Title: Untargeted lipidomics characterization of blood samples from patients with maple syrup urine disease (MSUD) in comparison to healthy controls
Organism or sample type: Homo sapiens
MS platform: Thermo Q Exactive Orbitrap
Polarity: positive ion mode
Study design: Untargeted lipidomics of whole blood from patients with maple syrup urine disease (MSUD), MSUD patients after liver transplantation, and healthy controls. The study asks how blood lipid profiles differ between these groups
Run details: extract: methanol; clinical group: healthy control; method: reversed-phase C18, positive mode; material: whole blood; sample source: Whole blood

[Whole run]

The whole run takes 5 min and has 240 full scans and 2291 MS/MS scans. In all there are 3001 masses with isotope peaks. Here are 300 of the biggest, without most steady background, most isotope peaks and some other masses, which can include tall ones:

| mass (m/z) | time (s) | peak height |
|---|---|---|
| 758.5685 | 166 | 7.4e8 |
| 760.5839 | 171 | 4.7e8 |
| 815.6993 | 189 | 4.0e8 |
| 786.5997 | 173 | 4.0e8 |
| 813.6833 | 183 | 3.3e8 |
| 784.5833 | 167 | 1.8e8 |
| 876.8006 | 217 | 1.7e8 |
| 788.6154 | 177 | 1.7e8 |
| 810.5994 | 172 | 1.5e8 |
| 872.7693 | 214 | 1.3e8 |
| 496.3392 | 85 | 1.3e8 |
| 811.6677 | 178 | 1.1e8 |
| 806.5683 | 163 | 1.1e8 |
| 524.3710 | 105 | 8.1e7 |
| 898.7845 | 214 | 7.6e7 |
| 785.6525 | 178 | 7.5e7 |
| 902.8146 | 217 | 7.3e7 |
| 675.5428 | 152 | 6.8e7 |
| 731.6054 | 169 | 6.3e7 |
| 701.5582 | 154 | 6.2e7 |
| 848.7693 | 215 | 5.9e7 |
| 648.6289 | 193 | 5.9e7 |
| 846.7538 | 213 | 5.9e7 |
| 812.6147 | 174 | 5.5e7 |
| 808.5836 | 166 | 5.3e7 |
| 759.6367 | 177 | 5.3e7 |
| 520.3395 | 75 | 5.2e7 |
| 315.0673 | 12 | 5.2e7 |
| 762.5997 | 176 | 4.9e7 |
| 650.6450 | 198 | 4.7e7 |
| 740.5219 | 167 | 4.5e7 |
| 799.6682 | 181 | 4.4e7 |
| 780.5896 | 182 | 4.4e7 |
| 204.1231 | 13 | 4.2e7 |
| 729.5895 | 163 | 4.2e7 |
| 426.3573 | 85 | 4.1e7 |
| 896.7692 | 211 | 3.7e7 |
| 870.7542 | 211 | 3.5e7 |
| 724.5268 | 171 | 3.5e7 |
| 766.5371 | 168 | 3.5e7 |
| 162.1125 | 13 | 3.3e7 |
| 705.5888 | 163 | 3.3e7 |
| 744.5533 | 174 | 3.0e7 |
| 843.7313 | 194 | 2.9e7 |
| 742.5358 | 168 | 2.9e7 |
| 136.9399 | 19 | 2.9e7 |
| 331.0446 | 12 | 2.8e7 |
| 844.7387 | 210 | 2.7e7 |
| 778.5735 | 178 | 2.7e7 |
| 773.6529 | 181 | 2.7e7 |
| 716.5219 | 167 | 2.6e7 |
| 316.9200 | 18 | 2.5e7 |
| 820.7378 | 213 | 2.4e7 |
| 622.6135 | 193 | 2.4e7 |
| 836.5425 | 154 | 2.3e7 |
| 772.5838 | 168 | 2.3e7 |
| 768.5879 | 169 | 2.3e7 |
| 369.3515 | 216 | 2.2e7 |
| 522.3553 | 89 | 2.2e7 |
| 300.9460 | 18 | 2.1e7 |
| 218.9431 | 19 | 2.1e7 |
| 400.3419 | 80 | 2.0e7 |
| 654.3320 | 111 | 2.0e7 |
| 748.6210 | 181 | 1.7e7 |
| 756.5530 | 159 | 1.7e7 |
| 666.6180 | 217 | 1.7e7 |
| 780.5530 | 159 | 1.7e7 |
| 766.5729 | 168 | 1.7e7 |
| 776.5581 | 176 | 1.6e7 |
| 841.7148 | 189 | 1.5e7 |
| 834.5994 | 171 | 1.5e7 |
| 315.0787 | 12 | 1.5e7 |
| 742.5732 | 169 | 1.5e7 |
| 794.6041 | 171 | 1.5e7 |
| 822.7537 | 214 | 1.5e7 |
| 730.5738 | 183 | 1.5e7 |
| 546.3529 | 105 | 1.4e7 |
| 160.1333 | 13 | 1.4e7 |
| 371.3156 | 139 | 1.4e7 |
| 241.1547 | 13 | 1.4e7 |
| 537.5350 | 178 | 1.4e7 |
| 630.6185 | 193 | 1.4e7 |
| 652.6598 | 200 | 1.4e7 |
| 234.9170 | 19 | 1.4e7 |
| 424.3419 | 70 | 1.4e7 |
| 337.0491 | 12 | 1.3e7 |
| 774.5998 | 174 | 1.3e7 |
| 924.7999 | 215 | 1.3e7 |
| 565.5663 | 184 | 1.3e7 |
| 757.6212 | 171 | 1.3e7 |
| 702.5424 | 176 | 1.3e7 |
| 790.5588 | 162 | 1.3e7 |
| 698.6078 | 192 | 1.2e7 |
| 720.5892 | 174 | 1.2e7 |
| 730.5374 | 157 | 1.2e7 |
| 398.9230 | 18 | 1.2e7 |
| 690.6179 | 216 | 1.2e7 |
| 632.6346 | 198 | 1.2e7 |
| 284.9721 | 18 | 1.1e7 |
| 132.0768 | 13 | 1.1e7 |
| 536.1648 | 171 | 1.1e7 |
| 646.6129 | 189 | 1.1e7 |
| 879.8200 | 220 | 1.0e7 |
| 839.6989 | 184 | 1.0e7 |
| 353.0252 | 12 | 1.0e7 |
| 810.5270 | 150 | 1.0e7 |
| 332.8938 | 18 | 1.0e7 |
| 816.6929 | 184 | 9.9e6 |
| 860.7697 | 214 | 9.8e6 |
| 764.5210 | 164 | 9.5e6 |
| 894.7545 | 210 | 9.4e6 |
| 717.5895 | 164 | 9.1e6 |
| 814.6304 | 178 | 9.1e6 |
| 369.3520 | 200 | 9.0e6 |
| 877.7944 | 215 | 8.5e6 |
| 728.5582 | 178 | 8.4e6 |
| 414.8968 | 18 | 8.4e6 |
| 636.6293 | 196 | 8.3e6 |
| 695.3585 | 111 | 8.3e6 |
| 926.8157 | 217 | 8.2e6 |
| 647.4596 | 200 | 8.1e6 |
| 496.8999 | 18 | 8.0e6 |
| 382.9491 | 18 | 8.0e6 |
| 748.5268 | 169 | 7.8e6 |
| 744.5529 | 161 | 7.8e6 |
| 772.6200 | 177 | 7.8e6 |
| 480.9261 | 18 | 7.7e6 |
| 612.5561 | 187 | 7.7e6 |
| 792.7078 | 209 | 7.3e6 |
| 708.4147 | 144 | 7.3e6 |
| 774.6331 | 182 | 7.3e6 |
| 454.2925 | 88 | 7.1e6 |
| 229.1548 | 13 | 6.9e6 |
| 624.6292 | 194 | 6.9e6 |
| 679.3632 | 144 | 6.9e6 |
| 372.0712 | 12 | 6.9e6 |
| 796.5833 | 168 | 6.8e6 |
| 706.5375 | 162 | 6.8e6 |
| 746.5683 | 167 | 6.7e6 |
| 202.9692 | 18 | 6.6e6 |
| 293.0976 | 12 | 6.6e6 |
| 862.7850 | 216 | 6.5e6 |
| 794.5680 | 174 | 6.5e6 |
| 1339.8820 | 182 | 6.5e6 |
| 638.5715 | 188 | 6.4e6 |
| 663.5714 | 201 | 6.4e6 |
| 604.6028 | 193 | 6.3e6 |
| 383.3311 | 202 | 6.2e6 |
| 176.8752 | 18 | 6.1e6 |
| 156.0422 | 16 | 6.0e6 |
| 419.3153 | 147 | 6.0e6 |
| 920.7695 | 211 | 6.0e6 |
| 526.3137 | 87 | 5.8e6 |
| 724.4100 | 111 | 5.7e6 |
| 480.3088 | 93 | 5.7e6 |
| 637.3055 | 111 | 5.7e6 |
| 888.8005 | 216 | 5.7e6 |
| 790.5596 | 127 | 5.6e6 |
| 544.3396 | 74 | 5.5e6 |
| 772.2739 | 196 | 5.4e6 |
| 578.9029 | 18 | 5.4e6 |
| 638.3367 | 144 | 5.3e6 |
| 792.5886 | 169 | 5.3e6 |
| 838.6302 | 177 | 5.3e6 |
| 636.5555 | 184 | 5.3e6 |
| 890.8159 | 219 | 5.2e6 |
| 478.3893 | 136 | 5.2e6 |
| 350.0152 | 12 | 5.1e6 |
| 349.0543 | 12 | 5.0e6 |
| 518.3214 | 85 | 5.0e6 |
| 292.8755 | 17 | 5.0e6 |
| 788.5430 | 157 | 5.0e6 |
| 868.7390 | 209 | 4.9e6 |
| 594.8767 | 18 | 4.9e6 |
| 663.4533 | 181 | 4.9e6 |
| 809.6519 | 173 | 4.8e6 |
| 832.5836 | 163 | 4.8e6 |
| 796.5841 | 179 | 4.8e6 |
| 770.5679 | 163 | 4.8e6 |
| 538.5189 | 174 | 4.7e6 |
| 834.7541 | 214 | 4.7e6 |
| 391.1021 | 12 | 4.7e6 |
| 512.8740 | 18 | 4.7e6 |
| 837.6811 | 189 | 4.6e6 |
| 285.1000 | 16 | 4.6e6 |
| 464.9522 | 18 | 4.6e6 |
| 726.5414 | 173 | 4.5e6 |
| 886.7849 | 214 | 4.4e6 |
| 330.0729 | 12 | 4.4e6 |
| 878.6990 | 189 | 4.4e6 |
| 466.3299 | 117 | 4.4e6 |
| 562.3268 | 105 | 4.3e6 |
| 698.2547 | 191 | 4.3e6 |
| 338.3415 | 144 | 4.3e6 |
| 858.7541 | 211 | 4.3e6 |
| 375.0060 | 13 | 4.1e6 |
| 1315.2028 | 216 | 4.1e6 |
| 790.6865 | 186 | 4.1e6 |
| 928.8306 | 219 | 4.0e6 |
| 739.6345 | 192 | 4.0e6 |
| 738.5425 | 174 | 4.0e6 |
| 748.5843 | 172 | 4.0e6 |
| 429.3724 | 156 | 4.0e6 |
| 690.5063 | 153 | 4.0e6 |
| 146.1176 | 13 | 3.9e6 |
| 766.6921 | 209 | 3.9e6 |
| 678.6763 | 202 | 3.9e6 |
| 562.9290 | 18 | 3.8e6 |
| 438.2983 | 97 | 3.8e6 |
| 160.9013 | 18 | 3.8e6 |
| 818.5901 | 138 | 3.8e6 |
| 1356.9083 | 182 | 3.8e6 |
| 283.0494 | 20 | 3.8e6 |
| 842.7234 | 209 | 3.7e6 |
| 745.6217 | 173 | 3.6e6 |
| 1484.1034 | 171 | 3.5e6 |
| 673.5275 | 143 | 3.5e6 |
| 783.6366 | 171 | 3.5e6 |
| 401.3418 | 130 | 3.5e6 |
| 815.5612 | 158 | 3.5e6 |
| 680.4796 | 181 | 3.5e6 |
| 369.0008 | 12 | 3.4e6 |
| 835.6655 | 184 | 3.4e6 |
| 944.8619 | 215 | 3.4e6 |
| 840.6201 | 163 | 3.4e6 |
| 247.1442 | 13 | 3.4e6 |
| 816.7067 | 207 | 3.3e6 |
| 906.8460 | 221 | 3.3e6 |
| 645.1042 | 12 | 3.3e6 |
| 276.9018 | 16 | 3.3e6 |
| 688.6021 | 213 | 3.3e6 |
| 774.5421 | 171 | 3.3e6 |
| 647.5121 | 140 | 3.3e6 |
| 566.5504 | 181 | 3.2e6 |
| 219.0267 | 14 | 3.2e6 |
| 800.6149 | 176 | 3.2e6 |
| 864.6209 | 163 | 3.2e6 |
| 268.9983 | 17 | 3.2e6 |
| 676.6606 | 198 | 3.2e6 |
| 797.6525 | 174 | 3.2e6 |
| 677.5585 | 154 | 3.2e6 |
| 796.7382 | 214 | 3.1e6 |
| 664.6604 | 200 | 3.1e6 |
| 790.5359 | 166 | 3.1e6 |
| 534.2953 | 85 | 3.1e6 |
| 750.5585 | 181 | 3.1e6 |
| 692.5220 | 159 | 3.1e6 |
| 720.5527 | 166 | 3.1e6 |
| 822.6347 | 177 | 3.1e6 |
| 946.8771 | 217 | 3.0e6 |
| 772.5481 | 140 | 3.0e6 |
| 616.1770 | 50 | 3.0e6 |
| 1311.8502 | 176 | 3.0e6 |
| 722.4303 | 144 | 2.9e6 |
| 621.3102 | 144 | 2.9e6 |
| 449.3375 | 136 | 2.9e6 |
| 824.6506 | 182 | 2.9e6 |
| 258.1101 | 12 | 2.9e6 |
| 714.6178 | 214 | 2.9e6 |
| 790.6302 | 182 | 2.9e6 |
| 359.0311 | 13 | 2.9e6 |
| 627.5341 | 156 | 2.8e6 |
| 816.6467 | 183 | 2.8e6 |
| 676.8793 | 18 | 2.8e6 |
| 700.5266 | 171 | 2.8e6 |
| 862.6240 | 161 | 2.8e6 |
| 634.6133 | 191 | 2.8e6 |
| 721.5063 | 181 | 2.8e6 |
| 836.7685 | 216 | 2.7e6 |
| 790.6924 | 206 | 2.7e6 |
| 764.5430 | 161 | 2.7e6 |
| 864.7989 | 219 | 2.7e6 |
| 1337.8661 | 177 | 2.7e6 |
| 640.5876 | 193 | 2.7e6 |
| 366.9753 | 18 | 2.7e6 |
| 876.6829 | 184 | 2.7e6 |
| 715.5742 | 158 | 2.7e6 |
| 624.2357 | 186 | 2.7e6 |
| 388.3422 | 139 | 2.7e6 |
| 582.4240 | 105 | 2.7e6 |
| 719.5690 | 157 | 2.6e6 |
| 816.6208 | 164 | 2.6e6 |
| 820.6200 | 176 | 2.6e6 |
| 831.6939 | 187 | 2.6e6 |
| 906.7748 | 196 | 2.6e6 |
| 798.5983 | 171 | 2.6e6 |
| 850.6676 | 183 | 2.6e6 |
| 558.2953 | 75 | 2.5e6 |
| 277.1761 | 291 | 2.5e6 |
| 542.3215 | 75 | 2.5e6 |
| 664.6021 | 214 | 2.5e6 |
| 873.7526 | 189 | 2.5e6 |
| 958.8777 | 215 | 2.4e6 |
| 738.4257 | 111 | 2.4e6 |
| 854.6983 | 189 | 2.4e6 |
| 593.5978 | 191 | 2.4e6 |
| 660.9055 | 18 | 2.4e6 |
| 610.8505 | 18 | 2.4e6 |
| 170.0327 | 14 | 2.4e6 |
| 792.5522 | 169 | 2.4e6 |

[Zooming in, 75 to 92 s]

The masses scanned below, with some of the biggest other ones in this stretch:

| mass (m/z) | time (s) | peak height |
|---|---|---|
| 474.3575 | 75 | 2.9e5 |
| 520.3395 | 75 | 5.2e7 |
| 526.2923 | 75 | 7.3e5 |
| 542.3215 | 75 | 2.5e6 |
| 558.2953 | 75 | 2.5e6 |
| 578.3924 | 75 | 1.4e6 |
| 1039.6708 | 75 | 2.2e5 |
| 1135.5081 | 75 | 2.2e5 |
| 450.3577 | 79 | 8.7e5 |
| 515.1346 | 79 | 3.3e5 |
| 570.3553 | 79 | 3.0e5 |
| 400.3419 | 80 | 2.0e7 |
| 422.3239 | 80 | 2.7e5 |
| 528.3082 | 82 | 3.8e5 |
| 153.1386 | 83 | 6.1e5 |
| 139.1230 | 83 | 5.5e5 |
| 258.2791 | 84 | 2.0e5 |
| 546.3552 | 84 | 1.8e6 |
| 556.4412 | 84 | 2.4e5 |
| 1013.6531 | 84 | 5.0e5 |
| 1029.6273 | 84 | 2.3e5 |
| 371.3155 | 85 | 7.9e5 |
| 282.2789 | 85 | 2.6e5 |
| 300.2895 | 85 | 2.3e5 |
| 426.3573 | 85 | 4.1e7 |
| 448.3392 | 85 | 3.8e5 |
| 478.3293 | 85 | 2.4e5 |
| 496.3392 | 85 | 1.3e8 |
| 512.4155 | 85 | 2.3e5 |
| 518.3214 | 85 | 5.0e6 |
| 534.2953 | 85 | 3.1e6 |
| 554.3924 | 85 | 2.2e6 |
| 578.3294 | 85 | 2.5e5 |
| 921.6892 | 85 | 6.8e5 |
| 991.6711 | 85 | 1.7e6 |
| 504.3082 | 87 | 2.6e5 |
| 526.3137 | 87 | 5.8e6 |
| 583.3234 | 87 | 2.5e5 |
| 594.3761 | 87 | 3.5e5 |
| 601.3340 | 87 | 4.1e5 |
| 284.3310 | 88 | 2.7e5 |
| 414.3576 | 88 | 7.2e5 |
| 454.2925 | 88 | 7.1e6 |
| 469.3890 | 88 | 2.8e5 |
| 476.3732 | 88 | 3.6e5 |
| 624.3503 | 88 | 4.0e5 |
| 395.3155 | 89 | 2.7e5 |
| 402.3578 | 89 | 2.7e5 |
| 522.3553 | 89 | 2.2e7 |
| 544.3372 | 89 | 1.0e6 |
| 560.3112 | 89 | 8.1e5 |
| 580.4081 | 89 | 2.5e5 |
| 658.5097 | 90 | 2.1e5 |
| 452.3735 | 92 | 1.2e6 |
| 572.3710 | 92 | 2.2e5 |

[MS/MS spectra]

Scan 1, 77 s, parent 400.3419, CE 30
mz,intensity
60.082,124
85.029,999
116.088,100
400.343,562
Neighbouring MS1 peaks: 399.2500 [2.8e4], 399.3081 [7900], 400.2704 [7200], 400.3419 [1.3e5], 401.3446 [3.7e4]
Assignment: Composition C23H46NO4+; not identified further. Confidence 1.00. Class: Fatty Acyls.
Annotated peaks:
- 400.343: precursor
- 85.029: C4H5O2+
- 60.082: C3H10N+

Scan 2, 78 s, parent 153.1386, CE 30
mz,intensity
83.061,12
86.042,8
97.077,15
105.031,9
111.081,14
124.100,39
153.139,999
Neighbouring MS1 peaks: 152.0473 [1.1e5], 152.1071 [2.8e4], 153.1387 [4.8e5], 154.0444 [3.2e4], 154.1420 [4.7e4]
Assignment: Composition C9H17N2+; not identified further. Confidence 0.99.
Annotated peaks:
- 153.139: precursor
- 97.077: C5H9N2+ loss of C4H8
- 83.061: C4H7N2+ loss of C5H10

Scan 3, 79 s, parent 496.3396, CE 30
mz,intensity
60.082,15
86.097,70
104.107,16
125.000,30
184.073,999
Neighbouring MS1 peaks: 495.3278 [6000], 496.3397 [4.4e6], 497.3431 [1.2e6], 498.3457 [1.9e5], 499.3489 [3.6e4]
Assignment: Composition C24H51NO7P+; not identified further. Confidence 1.00. Class: Glycerophospholipids.
Annotated peaks:
- 184.073: C5H15NO4P+
- 86.097: C5H12N+

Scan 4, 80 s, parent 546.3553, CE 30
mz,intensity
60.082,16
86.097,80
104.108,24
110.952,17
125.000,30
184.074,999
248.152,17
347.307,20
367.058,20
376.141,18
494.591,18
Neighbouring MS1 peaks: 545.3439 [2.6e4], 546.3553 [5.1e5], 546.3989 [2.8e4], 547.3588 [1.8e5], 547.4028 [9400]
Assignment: Fragments are those of a lysophosphatidylcholine. Mass fits LPC 20:3, C28H52NO7P, as [M+H]+. Double-bond position and branching are not determined.
Annotated peaks:
- 184.074: C5H15NO4P+
- 86.097: C5H12N+

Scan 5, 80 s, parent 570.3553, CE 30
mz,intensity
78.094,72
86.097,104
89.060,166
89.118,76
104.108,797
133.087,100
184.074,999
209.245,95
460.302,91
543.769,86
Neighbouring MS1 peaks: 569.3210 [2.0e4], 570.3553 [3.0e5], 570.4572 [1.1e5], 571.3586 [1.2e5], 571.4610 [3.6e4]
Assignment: Level 3: LPC 22:5 | C30H52NO7P | [M+H]+.
Annotated peaks:
- 460.302: C27H43NO3P+
- 184.074: C5H15NO4P+
- 104.108: C5H14NO+
- 86.097: C5H12N+

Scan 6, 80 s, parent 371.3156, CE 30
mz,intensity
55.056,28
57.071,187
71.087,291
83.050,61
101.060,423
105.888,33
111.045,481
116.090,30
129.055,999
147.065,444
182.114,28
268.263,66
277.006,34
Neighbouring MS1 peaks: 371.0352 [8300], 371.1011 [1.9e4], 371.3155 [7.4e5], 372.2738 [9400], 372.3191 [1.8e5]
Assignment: Neutral formula C22H42O4 ([M+H]+); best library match Di(2-ethylhexyl) adipate, SMILES CCCCC(CC)COC(=O)CCCCC(=O)OCC(CC)CCCC.
Annotated peaks:
- 147.065: C6H11O4+
- 129.055: C6H9O3+
- 111.045: C6H7O2+
- 101.060: C5H9O2+
- 83.050: C5H7O+
- 71.087: C5H11+
- 57.071: C4H9+

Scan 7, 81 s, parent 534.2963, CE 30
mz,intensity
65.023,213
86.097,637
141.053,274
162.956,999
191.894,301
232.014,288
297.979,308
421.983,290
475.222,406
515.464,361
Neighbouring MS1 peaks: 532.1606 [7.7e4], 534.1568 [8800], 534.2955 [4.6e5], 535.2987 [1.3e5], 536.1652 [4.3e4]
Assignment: Appears at about the same time as scan 3, and together they fit one molecule, C24H50NO7P, as [M+H]+ there and [M+K]+ here. So this ion is probably C24H50KNO7P+.

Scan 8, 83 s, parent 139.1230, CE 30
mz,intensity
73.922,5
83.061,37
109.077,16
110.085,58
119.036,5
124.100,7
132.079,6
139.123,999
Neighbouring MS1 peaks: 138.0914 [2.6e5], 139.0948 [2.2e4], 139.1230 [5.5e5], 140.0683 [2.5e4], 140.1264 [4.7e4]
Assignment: C8H15N2+; most likely C8H14N2 as [M+H]+. No structure assigned. Confidence 0.80.
Annotated peaks:
- 139.123: precursor
- 109.077: C6H9N2+ loss of C2H6
- 83.061: C4H7N2+ loss of C4H8

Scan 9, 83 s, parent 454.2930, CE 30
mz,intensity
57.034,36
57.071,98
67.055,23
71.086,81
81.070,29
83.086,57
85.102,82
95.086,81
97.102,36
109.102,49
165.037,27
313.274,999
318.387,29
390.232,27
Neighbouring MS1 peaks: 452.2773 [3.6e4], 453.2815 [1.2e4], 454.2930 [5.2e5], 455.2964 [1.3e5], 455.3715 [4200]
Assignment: [M+H]+ of LPE 16:0, C21H44NO7P (rule-based lipid annotation).
Annotated peaks:
- 109.102: C8H13+
- 95.086: C7H11+
- 85.102: C6H13+
- 83.086: C6H11+
- 71.086: C5H11+
- 57.071: C4H9+

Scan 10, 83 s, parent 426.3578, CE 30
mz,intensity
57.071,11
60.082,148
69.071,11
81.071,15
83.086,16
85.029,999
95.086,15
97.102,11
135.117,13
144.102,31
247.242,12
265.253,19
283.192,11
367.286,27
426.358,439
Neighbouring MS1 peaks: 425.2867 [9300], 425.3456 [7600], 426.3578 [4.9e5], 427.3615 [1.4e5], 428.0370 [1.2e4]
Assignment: Composition C25H48NO4+; not identified further. Confidence 1.00.
Annotated peaks:
- 426.358: precursor
- 85.029: C4H5O2+
- 60.082: C3H10N+

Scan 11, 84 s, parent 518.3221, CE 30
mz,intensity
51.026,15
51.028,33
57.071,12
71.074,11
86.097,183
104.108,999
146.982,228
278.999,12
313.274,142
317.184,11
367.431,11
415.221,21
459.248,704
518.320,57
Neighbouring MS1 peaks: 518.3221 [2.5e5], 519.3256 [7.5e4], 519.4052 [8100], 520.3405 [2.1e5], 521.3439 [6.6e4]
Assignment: Elutes with scan 3, and the two masses fit one molecule, C24H50NO7P, as [M+H]+ there and [M+Na]+ here. Lipid LPC 16:0 (C24H50NO7P, [M+Na]+), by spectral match. Branching and the place of the chain on the backbone are not determined.
Annotated peaks:
- 518.320: precursor
- 146.982: C2H5NaO4P+
- 104.108: C5H14NO+
- 86.097: C5H12N+

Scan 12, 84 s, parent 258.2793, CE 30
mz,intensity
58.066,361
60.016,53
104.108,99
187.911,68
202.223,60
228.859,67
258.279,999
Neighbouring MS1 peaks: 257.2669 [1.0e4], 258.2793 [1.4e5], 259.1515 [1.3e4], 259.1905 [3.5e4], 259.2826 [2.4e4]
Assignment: Composition C16H36NO+; not identified further. Confidence 0.93.
Annotated peaks:
- 258.279: precursor
- 104.108: C5H14NO+
- 58.066: C3H8N+

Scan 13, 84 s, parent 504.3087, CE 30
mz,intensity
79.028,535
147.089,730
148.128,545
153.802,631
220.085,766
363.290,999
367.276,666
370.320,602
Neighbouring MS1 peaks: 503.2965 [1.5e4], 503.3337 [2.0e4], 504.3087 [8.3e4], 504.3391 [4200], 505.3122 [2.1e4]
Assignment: LPE 20:3, C25H46NO7P, [M+H]+; lysophosphatidylethanolamine by its class-specific fragments.
Annotated peaks:
- 363.290: C23H39O3+

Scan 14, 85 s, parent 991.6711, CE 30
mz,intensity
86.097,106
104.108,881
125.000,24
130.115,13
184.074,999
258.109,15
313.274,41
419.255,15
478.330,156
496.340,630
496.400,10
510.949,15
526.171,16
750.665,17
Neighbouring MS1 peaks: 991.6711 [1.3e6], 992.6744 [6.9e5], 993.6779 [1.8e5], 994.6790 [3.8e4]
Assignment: Elutes with scan 11, and the two masses fit one molecule, C24H50NO7P, as [M+Na]+ there and [2M+H]+ here. That would make the ion C48H101N2O14P2+.
Annotated peaks:
- 313.274: C19H37O3+
- 184.074: C5H15NO4P+
- 104.108: C5H14NO+
- 86.097: C5H12N+

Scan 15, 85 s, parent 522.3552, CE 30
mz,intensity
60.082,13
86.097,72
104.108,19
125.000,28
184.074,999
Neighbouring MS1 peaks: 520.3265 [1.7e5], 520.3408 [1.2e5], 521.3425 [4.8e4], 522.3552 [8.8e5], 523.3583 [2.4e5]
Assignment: Composition C26H53NO7P+; not identified further. Confidence 1.00.
Annotated peaks:
- 184.074: C5H15NO4P+
- 86.097: C5H12N+

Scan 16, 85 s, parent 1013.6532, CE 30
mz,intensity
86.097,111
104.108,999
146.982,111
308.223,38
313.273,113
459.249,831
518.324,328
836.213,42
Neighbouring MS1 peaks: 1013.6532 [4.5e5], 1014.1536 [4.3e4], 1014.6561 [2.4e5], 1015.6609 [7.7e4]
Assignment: Comes out with scan 11, and together they fit one molecule, C24H50NO7P, as [M+Na]+ there and [2M+Na]+ here. So this ion is probably C48H100N2NaO14P2+.
Annotated peaks:
- 518.324: C24H50NNaO7P+
- 104.108: C5H14NO+
- 86.097: C5H12N+

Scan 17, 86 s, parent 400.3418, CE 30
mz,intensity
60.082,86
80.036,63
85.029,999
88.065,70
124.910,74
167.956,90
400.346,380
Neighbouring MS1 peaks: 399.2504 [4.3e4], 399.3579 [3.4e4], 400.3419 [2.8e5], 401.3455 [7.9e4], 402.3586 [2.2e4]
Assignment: Composition C23H46NO4+; not identified further. Confidence 1.00. Class: Fatty Acyls.
Annotated peaks:
- 400.346: precursor
- 85.029: C4H5O2+
- 60.082: C3H10N+

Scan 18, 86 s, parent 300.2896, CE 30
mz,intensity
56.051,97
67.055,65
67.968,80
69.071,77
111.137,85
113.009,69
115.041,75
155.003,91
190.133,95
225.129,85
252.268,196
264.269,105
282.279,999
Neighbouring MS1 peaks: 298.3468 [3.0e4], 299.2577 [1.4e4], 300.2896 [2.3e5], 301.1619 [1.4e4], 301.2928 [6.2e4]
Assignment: C18H38NO2+; most likely C18H37NO2 as [M+H]+. No structure assigned.

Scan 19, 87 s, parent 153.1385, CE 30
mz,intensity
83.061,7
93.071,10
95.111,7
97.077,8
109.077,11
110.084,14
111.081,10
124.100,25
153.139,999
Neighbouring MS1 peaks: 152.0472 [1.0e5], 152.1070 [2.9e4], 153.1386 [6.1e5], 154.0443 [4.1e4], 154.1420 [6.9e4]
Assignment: Composition C9H17N2+; not identified further. Confidence 0.97.
Annotated peaks:
- 153.139: precursor
- 109.077: C6H9N2+ loss of C3H8
- 97.077: C5H9N2+ loss of C4H8
- 93.071: C7H9+ loss of C2H8N2
- 83.061: C4H7N2+ loss of C5H10

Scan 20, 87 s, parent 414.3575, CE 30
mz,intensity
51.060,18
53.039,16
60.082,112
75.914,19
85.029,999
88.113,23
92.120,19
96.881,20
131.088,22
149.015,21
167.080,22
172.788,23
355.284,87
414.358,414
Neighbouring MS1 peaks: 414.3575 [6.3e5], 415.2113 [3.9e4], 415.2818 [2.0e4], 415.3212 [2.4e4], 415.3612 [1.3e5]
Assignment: Lipid: CAR 17:0 (C24H47NO4, [M+H]+).
Annotated peaks:
- 414.358: precursor
- 85.029: C4H5O2+
- 60.082: C3H10N+

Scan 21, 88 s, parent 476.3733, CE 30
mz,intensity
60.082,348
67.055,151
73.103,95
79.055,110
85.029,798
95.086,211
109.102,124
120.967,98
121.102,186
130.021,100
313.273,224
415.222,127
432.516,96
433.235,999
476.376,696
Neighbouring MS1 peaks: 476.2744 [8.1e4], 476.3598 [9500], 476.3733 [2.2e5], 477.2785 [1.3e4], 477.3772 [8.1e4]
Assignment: Composition C29H50NO4+; not identified further. Confidence 0.99.
Annotated peaks:
- 476.376: precursor
- 121.102: C9H13+
- 109.102: C8H13+
- 95.086: C7H11+
- 85.029: C4H5O2+
- 79.055: C6H7+
- 73.103: C5H13+
- 67.055: C5H7+
- 60.082: C3H10N+

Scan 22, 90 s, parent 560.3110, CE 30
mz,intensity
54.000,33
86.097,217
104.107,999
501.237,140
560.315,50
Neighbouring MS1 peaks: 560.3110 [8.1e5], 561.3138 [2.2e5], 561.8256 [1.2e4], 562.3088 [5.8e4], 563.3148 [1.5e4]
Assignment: Elutes with scan 15, and together they fit one molecule, C26H52NO7P, as [M+H]+ there and [M+K]+ here. Probably LPC 18:1, C26H52NO7P, as [M+K]+. Confidence 0.89.
Annotated peaks:
- 560.315: precursor
- 104.107: C5H14NO+
- 86.097: C5H12N+

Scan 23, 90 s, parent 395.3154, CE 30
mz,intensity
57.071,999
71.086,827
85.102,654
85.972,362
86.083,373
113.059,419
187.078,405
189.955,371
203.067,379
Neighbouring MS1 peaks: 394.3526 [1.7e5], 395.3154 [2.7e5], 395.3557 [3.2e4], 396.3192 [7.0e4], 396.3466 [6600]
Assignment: Composition C24H43O4+; not identified further. Confidence 0.99.
Annotated peaks:
- 113.059: C6H9O2+
- 85.102: C6H13+
- 71.086: C5H11+
- 57.071: C4H9+

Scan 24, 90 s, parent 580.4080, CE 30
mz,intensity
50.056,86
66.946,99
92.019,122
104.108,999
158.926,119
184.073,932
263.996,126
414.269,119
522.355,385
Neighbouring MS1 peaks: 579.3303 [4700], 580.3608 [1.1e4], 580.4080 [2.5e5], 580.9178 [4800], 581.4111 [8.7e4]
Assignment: Best ion formula, uncertain: C28H59N3O7P+. Confidence 0.74.
Annotated peaks:
- 104.108: C5H14NO+

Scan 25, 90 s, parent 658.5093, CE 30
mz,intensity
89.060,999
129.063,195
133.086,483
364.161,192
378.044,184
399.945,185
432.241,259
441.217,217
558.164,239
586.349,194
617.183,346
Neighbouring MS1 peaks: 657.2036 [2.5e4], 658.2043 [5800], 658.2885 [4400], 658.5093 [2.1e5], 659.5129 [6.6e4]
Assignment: C33H72NO11+; most likely C33H68O11 as [M+NH4]+. No structure assigned.

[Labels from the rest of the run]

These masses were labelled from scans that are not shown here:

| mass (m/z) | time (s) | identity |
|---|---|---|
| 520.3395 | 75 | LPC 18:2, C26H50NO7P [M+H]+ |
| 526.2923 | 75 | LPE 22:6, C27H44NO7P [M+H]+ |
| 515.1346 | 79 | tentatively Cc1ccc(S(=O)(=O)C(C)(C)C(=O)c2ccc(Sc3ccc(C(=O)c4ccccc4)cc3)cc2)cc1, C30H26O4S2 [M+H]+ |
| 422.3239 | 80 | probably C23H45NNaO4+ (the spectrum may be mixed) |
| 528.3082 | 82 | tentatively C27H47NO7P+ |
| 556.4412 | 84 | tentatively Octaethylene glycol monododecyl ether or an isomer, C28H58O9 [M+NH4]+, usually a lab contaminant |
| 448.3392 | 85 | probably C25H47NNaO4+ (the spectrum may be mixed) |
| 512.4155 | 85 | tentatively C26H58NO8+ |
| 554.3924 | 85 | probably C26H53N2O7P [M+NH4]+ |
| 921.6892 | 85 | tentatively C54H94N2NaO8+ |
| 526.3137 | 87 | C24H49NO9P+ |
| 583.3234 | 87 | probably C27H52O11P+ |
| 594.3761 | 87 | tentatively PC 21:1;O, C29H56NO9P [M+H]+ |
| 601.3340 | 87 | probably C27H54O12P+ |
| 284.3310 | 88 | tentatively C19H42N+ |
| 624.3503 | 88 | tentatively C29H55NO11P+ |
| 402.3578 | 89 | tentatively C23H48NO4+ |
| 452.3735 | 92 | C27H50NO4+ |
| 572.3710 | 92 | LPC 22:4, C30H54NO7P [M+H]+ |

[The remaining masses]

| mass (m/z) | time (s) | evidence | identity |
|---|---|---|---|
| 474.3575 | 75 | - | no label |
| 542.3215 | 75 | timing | probably [M+Na]+ of the molecule that gives 520.3395 (LPC 18:2) |
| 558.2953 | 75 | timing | probably [M+K]+ of the molecule that gives 520.3395 (LPC 18:2) |
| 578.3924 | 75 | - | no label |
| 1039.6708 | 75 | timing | probably [2M+H]+ of the molecule that gives 520.3395 (LPC 18:2) |
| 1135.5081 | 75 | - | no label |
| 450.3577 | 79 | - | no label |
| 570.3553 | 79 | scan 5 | LPC 22:5, C30H52NO7P [M+H]+ |
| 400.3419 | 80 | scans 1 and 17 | C23H46NO4+ |
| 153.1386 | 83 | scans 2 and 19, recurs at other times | C9H17N2+ (perhaps background, or a peak's tail) |
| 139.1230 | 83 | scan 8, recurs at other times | probably C8H14N2 [M+H]+ (perhaps background, or a peak's tail) |
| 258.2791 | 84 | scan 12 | C16H36NO+ |
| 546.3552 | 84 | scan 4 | LPC 20:3, C28H52NO7P [M+H]+ |
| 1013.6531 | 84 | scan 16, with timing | probably [2M+Na]+ of the molecule that gives 518.3214 (putatively LPC 16:0) |
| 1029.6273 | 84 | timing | probably [2M+K]+ of the molecule that gives 518.3214 (putatively LPC 16:0) |
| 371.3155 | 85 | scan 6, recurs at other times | putatively Di(2-ethylhexyl) adipate, C22H42O4 [M+H]+, usually a lab contaminant (perhaps background, or a peak's tail) |
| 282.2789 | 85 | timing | probably [M+H-H2O]+ of the molecule that gives 300.2895 (C18H37NO2) |
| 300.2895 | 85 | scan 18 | probably C18H37NO2 [M+H]+ |
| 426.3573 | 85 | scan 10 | C25H48NO4+ |
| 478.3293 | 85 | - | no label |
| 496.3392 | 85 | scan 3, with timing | probably [M+H]+ of the molecule that gives 518.3214 (putatively LPC 16:0) |
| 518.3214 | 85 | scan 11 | putatively LPC 16:0, C24H50NO7P [M+Na]+ |
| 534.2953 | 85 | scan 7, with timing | probably [M+K]+ of the molecule that gives 518.3214 (putatively LPC 16:0) |
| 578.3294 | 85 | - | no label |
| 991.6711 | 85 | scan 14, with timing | probably [2M+H]+ of the molecule that gives 518.3214 (putatively LPC 16:0) |
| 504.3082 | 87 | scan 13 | LPE 20:3, C25H46NO7P [M+H]+ |
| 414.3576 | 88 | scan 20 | CAR 17:0, C24H47NO4 [M+H]+ |
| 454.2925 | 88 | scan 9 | LPE 16:0, C21H44NO7P [M+H]+ |
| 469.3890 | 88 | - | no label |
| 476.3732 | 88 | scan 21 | C29H50NO4+ |
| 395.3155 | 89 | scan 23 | C24H43O4+ |
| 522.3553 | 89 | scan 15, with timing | probably [M+H]+ of the molecule that gives 560.3112 (likely LPC 18:1) |
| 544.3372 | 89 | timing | probably [M+Na]+ of the molecule that gives 560.3112 (likely LPC 18:1) |
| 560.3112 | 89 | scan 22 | likely LPC 18:1, C26H52NO7P [M+K]+ |
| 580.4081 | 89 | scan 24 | tentatively C28H59N3O7P+ |
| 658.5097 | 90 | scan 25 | probably C33H68O11 [M+NH4]+ |

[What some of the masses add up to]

- At 75 s, 4 masses probably come from one molecule, LPC 18:2 (C26H50NO7P): 520.3395 [M+H]+, 542.3215 [M+Na]+, 558.2953 [M+K]+ and 1039.6708 [2M+H]+.
- At 85 s, 6 masses probably come from one molecule, putatively LPC 16:0 (C24H50NO7P): 518.3214 [M+Na]+, 496.3392 [M+H]+, 534.2953 [M+K]+, 991.6711 [2M+H]+, 1013.6531 [2M+Na]+ and 1029.6273 [2M+K]+.
- At 85 s, 2 masses probably come from one molecule, C18H37NO2: 300.2895 [M+H]+ and 282.2789 [M+H-H2O]+.
- At 89 s, 3 masses probably come from one molecule, likely LPC 18:1 (C26H52NO7P): 560.3112 [M+K]+, 522.3553 [M+H]+ and 544.3372 [M+Na]+.